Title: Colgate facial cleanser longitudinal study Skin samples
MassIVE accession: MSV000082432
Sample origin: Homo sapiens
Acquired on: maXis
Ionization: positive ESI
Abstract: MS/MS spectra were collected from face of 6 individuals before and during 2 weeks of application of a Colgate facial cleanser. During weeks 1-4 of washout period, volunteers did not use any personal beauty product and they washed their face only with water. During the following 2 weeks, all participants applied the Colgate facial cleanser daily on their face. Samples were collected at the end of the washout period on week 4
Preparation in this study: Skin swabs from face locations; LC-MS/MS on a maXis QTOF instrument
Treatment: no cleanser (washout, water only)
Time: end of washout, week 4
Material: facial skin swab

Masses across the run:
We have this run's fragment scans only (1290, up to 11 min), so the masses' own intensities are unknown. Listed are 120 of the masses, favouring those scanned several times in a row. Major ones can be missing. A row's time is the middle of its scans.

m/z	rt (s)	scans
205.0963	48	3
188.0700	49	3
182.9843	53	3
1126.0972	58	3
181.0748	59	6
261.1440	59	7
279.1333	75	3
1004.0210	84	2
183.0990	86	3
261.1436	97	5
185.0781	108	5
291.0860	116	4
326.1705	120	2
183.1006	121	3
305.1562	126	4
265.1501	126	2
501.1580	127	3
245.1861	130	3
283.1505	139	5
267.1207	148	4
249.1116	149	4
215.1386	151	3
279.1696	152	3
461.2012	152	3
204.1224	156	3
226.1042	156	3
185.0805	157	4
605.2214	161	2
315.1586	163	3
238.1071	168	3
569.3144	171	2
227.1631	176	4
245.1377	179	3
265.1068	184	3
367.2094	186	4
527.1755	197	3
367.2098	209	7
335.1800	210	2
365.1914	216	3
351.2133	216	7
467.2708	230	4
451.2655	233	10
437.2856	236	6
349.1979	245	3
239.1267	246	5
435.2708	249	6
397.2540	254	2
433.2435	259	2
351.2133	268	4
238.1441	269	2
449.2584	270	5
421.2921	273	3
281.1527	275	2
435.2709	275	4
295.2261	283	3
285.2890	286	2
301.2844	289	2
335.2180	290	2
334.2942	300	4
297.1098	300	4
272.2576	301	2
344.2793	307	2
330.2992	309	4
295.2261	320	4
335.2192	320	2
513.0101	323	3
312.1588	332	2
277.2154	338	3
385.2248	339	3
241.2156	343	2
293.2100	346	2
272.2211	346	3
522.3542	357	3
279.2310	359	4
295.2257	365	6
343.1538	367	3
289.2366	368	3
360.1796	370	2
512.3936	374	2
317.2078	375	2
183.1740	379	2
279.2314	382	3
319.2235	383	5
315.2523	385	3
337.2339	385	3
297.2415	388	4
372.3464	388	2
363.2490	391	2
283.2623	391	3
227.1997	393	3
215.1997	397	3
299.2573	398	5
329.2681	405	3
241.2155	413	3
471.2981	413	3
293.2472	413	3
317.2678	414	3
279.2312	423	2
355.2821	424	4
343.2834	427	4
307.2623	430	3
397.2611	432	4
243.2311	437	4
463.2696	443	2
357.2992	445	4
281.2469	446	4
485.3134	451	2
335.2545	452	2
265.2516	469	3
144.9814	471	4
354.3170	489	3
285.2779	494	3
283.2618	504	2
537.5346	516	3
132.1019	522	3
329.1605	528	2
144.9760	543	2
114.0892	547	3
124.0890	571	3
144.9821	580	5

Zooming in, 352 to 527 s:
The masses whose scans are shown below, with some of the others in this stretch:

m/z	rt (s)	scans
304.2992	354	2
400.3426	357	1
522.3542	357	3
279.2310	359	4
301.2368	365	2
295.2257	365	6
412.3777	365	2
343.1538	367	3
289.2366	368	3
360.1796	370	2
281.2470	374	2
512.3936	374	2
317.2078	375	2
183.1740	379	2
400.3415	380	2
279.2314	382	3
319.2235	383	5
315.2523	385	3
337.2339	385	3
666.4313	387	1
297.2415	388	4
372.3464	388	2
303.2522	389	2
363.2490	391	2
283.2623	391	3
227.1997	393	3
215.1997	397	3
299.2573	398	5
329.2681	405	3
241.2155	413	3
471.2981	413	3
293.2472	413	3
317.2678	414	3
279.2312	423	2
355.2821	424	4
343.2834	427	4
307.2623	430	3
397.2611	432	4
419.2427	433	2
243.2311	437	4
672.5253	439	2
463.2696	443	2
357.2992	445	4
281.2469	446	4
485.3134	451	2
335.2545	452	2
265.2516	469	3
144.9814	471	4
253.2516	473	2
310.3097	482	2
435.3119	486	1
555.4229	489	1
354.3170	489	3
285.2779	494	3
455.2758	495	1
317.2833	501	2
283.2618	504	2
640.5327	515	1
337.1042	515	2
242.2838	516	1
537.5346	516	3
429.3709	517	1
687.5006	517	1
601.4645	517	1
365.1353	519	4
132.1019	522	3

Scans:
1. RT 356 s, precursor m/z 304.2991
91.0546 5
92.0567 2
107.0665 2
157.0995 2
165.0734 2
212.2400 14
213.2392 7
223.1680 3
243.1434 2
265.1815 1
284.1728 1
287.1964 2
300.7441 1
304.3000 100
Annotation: The ion is C21H38N+. This scan alone may not settle the call.

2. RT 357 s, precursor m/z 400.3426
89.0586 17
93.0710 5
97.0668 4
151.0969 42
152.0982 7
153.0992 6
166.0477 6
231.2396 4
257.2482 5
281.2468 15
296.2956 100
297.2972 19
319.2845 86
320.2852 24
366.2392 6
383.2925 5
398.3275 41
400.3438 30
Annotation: Ion formula probably C23H46NO4+. This scan alone may not settle the call.
Assigned peaks: 400.3438 C23H46NO4+ (precursor); 319.2845 C18H39O4+ (loss of C5H7N); 296.2956 C19H38NO+; 281.2468 C18H33O2+; 257.2482 C16H33O2+; 151.0969 C6H15O4+; 93.0710 C7H9+

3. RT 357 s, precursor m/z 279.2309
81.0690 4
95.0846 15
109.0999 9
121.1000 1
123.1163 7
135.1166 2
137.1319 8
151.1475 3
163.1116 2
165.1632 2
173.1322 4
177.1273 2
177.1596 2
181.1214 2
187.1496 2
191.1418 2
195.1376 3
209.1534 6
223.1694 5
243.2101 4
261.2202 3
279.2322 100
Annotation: Likely the lipid FA 18:3 (C18H30O2, [M+H]+).
Assigned peaks: 279.2322 C18H31O2+ (precursor); 261.2202 C18H29O+ (loss of H2O); 243.2101 C18H27+ (loss of 2 H2O); 223.1694 C14H23O2+ (loss of C4H8); 209.1534 C13H21O2+ (loss of C5H10); 195.1376 C12H19O2+ (loss of C6H12); 191.1418 C13H19O+ (loss of C5H12O); 181.1214 C11H17O2+ (loss of C7H14); 177.1273 C12H17O+; 165.1632 C12H21+; 163.1116 C11H15O+; 151.1475 C11H19+; 137.1319 C10H17+; 135.1166 C10H15+; 123.1163 C9H15+; 121.1000 C9H13+; 109.0999 C8H13+; 95.0846 C7H11+; 81.0690 C6H9+

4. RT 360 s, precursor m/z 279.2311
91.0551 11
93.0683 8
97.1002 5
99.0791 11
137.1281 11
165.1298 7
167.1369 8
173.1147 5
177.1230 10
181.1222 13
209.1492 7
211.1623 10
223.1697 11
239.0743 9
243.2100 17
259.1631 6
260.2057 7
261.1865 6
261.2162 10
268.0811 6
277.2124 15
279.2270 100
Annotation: Losses from the precursor: 2 H2O to 243.2100, C4H8 to 223.1697. By mass alone: 97.1002 C7H13+, 91.0551 C7H7+.

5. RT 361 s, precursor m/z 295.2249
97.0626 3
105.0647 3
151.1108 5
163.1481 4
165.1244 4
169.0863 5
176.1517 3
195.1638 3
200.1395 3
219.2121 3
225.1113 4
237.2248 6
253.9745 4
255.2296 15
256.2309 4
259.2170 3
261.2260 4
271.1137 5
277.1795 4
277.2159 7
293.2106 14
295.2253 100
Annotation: The ion is C18H31O3+. This scan alone may not settle the call.

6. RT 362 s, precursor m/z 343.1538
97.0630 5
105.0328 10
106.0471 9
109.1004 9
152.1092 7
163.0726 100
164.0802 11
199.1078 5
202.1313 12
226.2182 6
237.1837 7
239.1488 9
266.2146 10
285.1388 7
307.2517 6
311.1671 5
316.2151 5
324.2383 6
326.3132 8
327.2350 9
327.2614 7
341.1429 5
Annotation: The ion is C20H23O5+. Some main peaks are unassigned, so the spectrum may be mixed.

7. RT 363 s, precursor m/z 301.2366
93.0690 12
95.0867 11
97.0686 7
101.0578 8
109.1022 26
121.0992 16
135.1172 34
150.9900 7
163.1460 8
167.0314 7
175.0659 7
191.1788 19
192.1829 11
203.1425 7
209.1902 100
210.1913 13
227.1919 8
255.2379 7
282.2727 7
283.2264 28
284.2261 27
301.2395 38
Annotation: Likely the lipid MG 14:1 (C17H32O4, [M+H]+).
Assigned peaks: 301.2395 C17H33O4+ (precursor); 283.2264 C17H31O3+ (loss of H2O); 209.1902 C14H25O+ (loss of C3H8O3); 203.1425 C14H19O+; 191.1788 C14H23+; 135.1172 C10H15+; 109.1022 C8H13+; 93.0690 C7H9+

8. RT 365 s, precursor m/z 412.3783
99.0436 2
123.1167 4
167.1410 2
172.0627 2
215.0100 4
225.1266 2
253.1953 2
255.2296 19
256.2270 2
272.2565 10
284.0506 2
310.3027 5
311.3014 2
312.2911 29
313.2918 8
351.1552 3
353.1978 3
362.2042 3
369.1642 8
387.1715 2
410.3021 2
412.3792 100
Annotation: Ion formula probably C25H50NO3+.
Assigned peaks: 412.3792 C25H50NO3+ (precursor); 312.2911 C19H38NO2+; 272.2565 C16H34NO2+; 256.2270 C15H30NO2+; 255.2296 C16H31O2+; 123.1167 C9H15+; 99.0436 C5H7O2+

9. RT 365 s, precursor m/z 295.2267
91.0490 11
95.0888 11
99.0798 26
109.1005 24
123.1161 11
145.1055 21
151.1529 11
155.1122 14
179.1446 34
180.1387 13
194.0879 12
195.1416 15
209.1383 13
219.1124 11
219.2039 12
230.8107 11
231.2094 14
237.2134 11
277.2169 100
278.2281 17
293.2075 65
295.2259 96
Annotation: The ion is C18H31O3+.

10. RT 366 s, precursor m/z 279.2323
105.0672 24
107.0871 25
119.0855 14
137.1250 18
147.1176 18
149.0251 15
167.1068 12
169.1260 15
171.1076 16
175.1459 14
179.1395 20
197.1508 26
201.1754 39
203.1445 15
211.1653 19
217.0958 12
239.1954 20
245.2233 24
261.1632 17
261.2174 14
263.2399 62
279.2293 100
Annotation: The ion is C18H31O2+. This scan alone may not settle the call. Some main peaks are unassigned, so the spectrum may be mixed.

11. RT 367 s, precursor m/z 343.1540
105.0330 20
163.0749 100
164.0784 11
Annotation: [M+H]+ of C20H22O5; best candidate, uncertain: Di(propylene glycol) dibenzoate, CC(COCC(C)OC(=O)c1ccccc1)OC(=O)c1ccccc1. Class: Benzene and substituted derivatives.
Assigned peaks: 163.0749 C10H11O2+; 105.0330 C7H5O+
Ranked candidates for C20H22O5 [M+H]+: Di(propylene glycol) dibenzoate, CC(COCC(C)OC(=O)c1ccccc1)OC(=O)c1ccccc1, p=0.61; 2-(2-benzoyloxypropoxy)propyl benzoate, CC(COC(=O)c1ccccc1)OCC(C)OC(=O)c1ccccc1, p=0.11; 3-(3-benzoyloxypropoxy)propyl benzoate, O=C(OCCCOCCCOC(=O)c1ccccc1)c1ccccc1, p=0.10; 2-(1-benzoyloxypropan-2-yloxy)propyl benzoate, CC(COC(=O)c1ccccc1)OC(C)COC(=O)c1ccccc1, p=0.09; none of these, p=0.09

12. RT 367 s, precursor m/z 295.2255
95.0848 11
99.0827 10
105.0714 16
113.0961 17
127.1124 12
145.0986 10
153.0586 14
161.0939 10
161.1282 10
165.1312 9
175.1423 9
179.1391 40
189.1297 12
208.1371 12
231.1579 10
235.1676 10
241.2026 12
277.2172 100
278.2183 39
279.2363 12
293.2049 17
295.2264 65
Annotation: The ion is C18H31O3+.

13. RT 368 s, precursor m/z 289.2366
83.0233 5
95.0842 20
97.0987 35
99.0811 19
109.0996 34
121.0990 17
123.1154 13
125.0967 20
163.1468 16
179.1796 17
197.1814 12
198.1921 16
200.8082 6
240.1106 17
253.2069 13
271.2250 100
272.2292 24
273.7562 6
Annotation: A weak lead: MG 13:0, C16H32O4, [M+H]+.
Assigned peaks: 271.2250 C16H31O3+ (loss of H2O); 179.1796 C13H23+; 125.0967 C8H13O+; 123.1154 C9H15+; 99.0811 C6H11O+; 95.0842 C7H11+

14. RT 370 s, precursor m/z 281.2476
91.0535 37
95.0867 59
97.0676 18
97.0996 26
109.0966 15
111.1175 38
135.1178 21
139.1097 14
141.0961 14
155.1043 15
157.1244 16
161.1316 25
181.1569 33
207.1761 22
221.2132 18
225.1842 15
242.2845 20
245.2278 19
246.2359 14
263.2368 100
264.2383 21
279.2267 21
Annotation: The ion is C18H33O2+.

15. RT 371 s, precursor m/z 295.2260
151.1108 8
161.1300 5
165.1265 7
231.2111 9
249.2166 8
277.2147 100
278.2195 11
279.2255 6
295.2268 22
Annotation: Likely formula C18H30O3 ([M+H]+, ion C18H31O3+).
Assigned peaks: 295.2268 C18H31O3+ (precursor); 277.2147 C18H29O2+ (loss of H2O); 231.2111 C17H27+ (loss of CH2O2 + H2O); 165.1265 C11H17O+; 151.1108 C10H15O+

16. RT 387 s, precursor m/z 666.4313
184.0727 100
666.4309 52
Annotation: The ion is C33H65NO10P+. Class: Glycerophospholipids.
Assigned peaks: 666.4309 C33H65NO10P+ (precursor); 184.0727 C5H15NO4P+

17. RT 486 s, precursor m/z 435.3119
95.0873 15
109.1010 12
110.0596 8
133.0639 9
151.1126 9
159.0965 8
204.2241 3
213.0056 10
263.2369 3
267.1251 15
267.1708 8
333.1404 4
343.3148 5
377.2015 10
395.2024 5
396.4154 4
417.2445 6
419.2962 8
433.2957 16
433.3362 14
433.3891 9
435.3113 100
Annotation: By mass alone: 151.1126 C10H15O+, 109.1010 C8H13+.

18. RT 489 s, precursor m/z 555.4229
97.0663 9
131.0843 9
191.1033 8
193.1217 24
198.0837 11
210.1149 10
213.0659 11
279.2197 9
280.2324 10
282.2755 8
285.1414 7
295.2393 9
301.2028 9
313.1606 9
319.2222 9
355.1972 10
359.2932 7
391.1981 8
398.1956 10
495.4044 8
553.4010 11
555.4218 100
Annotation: Losses from the precursor: C2H4O2 to 495.4044.

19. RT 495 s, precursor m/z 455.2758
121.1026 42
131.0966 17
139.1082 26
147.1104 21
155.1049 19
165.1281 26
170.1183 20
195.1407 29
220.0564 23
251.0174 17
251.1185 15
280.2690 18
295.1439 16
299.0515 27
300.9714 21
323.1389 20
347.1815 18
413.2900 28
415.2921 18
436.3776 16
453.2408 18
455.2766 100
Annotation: Ion formula probably C26H40NaO5+. Another ion of the same compound would help confirm this.

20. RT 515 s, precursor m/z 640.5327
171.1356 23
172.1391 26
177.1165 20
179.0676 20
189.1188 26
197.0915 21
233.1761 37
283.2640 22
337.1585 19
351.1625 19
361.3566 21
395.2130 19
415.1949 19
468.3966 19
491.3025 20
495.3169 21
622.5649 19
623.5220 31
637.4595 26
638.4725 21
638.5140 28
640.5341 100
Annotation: Ion formula probably C34H74NO9+. This scan alone may not settle the call. Some main peaks are unassigned, so the spectrum may be mixed.

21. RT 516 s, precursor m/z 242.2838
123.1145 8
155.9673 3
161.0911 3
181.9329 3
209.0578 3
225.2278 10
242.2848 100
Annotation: The ion is C16H36N+.

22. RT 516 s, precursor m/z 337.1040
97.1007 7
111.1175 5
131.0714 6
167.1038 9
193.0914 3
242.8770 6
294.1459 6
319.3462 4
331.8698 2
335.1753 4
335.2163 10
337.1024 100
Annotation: Ion formula probably C18H18NaO5+. This scan alone may not settle the call.

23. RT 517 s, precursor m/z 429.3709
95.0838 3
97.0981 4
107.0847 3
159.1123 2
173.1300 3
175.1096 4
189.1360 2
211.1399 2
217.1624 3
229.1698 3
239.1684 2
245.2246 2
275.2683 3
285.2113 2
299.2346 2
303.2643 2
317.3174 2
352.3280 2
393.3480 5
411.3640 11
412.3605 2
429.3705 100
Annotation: The ion is C29H49O2+.

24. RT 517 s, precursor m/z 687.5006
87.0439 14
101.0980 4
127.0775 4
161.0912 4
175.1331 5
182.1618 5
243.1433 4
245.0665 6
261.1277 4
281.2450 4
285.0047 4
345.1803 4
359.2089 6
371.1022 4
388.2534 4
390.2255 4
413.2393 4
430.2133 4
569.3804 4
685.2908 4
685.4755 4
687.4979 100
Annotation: By mass alone: 161.0912 C6H13N2O3+, 87.0439 C4H7O2+.

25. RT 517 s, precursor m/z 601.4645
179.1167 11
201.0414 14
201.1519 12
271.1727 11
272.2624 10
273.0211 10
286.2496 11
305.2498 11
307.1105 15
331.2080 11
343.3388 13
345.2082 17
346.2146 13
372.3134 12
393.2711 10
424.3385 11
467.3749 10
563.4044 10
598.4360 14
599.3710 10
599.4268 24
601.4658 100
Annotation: Ion formula probably C32H66NaO8+. Another ion of the same compound would help confirm this.

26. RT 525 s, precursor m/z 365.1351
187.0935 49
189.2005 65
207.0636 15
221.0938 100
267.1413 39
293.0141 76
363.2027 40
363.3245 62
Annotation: The ion is C20H22NaO5+. Another ion of the same compound would help confirm this.

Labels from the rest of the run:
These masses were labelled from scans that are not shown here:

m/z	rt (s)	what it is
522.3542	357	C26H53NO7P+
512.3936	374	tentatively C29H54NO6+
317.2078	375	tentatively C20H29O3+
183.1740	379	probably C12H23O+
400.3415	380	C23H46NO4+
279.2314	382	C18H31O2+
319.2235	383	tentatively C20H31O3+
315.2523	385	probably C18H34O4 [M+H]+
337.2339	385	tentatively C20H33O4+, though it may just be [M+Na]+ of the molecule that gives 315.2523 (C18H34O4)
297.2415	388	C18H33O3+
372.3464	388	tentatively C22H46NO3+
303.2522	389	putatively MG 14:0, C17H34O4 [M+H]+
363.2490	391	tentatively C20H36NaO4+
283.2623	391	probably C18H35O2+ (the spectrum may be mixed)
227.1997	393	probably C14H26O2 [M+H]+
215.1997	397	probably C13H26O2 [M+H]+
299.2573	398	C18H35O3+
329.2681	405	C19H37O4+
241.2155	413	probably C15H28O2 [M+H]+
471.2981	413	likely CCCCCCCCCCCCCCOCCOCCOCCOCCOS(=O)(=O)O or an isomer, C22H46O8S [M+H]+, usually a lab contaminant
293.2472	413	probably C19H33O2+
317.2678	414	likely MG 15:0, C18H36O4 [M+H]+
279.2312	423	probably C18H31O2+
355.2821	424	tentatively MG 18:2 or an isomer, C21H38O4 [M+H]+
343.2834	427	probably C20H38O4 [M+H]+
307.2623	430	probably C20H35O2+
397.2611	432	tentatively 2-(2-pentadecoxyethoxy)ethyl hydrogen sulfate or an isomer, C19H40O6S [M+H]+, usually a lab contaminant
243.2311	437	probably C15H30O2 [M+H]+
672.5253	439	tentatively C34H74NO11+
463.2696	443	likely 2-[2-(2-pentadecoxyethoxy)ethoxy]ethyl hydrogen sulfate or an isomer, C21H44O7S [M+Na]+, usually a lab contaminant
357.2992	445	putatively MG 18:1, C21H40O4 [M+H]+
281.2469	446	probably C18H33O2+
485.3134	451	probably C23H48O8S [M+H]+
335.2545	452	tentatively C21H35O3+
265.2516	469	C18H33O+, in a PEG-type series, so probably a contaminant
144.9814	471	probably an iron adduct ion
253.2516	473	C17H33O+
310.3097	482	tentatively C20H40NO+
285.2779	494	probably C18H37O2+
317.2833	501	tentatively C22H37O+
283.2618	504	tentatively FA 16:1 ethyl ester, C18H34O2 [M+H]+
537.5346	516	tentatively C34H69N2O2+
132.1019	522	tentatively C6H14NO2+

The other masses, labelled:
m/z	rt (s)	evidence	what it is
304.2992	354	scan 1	probably C21H38N+
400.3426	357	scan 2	tentatively C23H46NO4+
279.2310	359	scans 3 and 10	likely FA 18:3, C18H30O2 [M+H]+
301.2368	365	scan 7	likely MG 14:1, C17H32O4 [M+H]+
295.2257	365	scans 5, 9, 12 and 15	probably C18H30O3 [M+H]+
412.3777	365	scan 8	tentatively C25H50NO3+
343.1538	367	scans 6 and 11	tentatively Di(propylene glycol) dibenzoate, C20H22O5 [M+H]+, usually a lab contaminant
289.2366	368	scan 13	tentatively MG 13:0, C16H32O4 [M+H]+, often an added standard
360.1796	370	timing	probably [M+NH4]+ of the molecule that gives 343.1538 (tentatively Di(propylene glycol) dibenzoate), usually a lab contaminant
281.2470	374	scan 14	probably C18H33O2+
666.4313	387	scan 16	C33H65NO10P+
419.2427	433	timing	probably [M+Na]+ of the molecule that gives 397.2611 (C19H40O6S), usually a lab contaminant
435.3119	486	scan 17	not assigned
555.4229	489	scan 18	not assigned
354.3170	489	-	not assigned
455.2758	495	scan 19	tentatively C26H40NaO5+
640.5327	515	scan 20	tentatively C34H74NO9+ (the spectrum may be mixed)
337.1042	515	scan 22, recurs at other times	tentatively C18H18NaO5+ (perhaps background, or a peak's tail)
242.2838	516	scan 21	probably C16H36N+
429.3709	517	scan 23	probably C29H49O2+
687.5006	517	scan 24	not assigned
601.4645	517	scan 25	tentatively C32H66NaO8+
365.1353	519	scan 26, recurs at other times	probably C20H22NaO5+ (perhaps background, or a peak's tail)

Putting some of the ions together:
- At 367 s, 2 masses probably come from one molecule, tentatively Di(propylene glycol) dibenzoate (C20H22O5), usually a lab contaminant: 343.1538 [M+H]+ and 360.1796 [M+NH4]+.
- At 432 s, 2 masses probably come from one molecule, tentatively 2-(2-pentadecoxyethoxy)ethyl hydrogen sulfate or an isomer (C19H40O6S), usually a lab contaminant: 397.2611 [M+H]+ and 419.2427 [M+Na]+.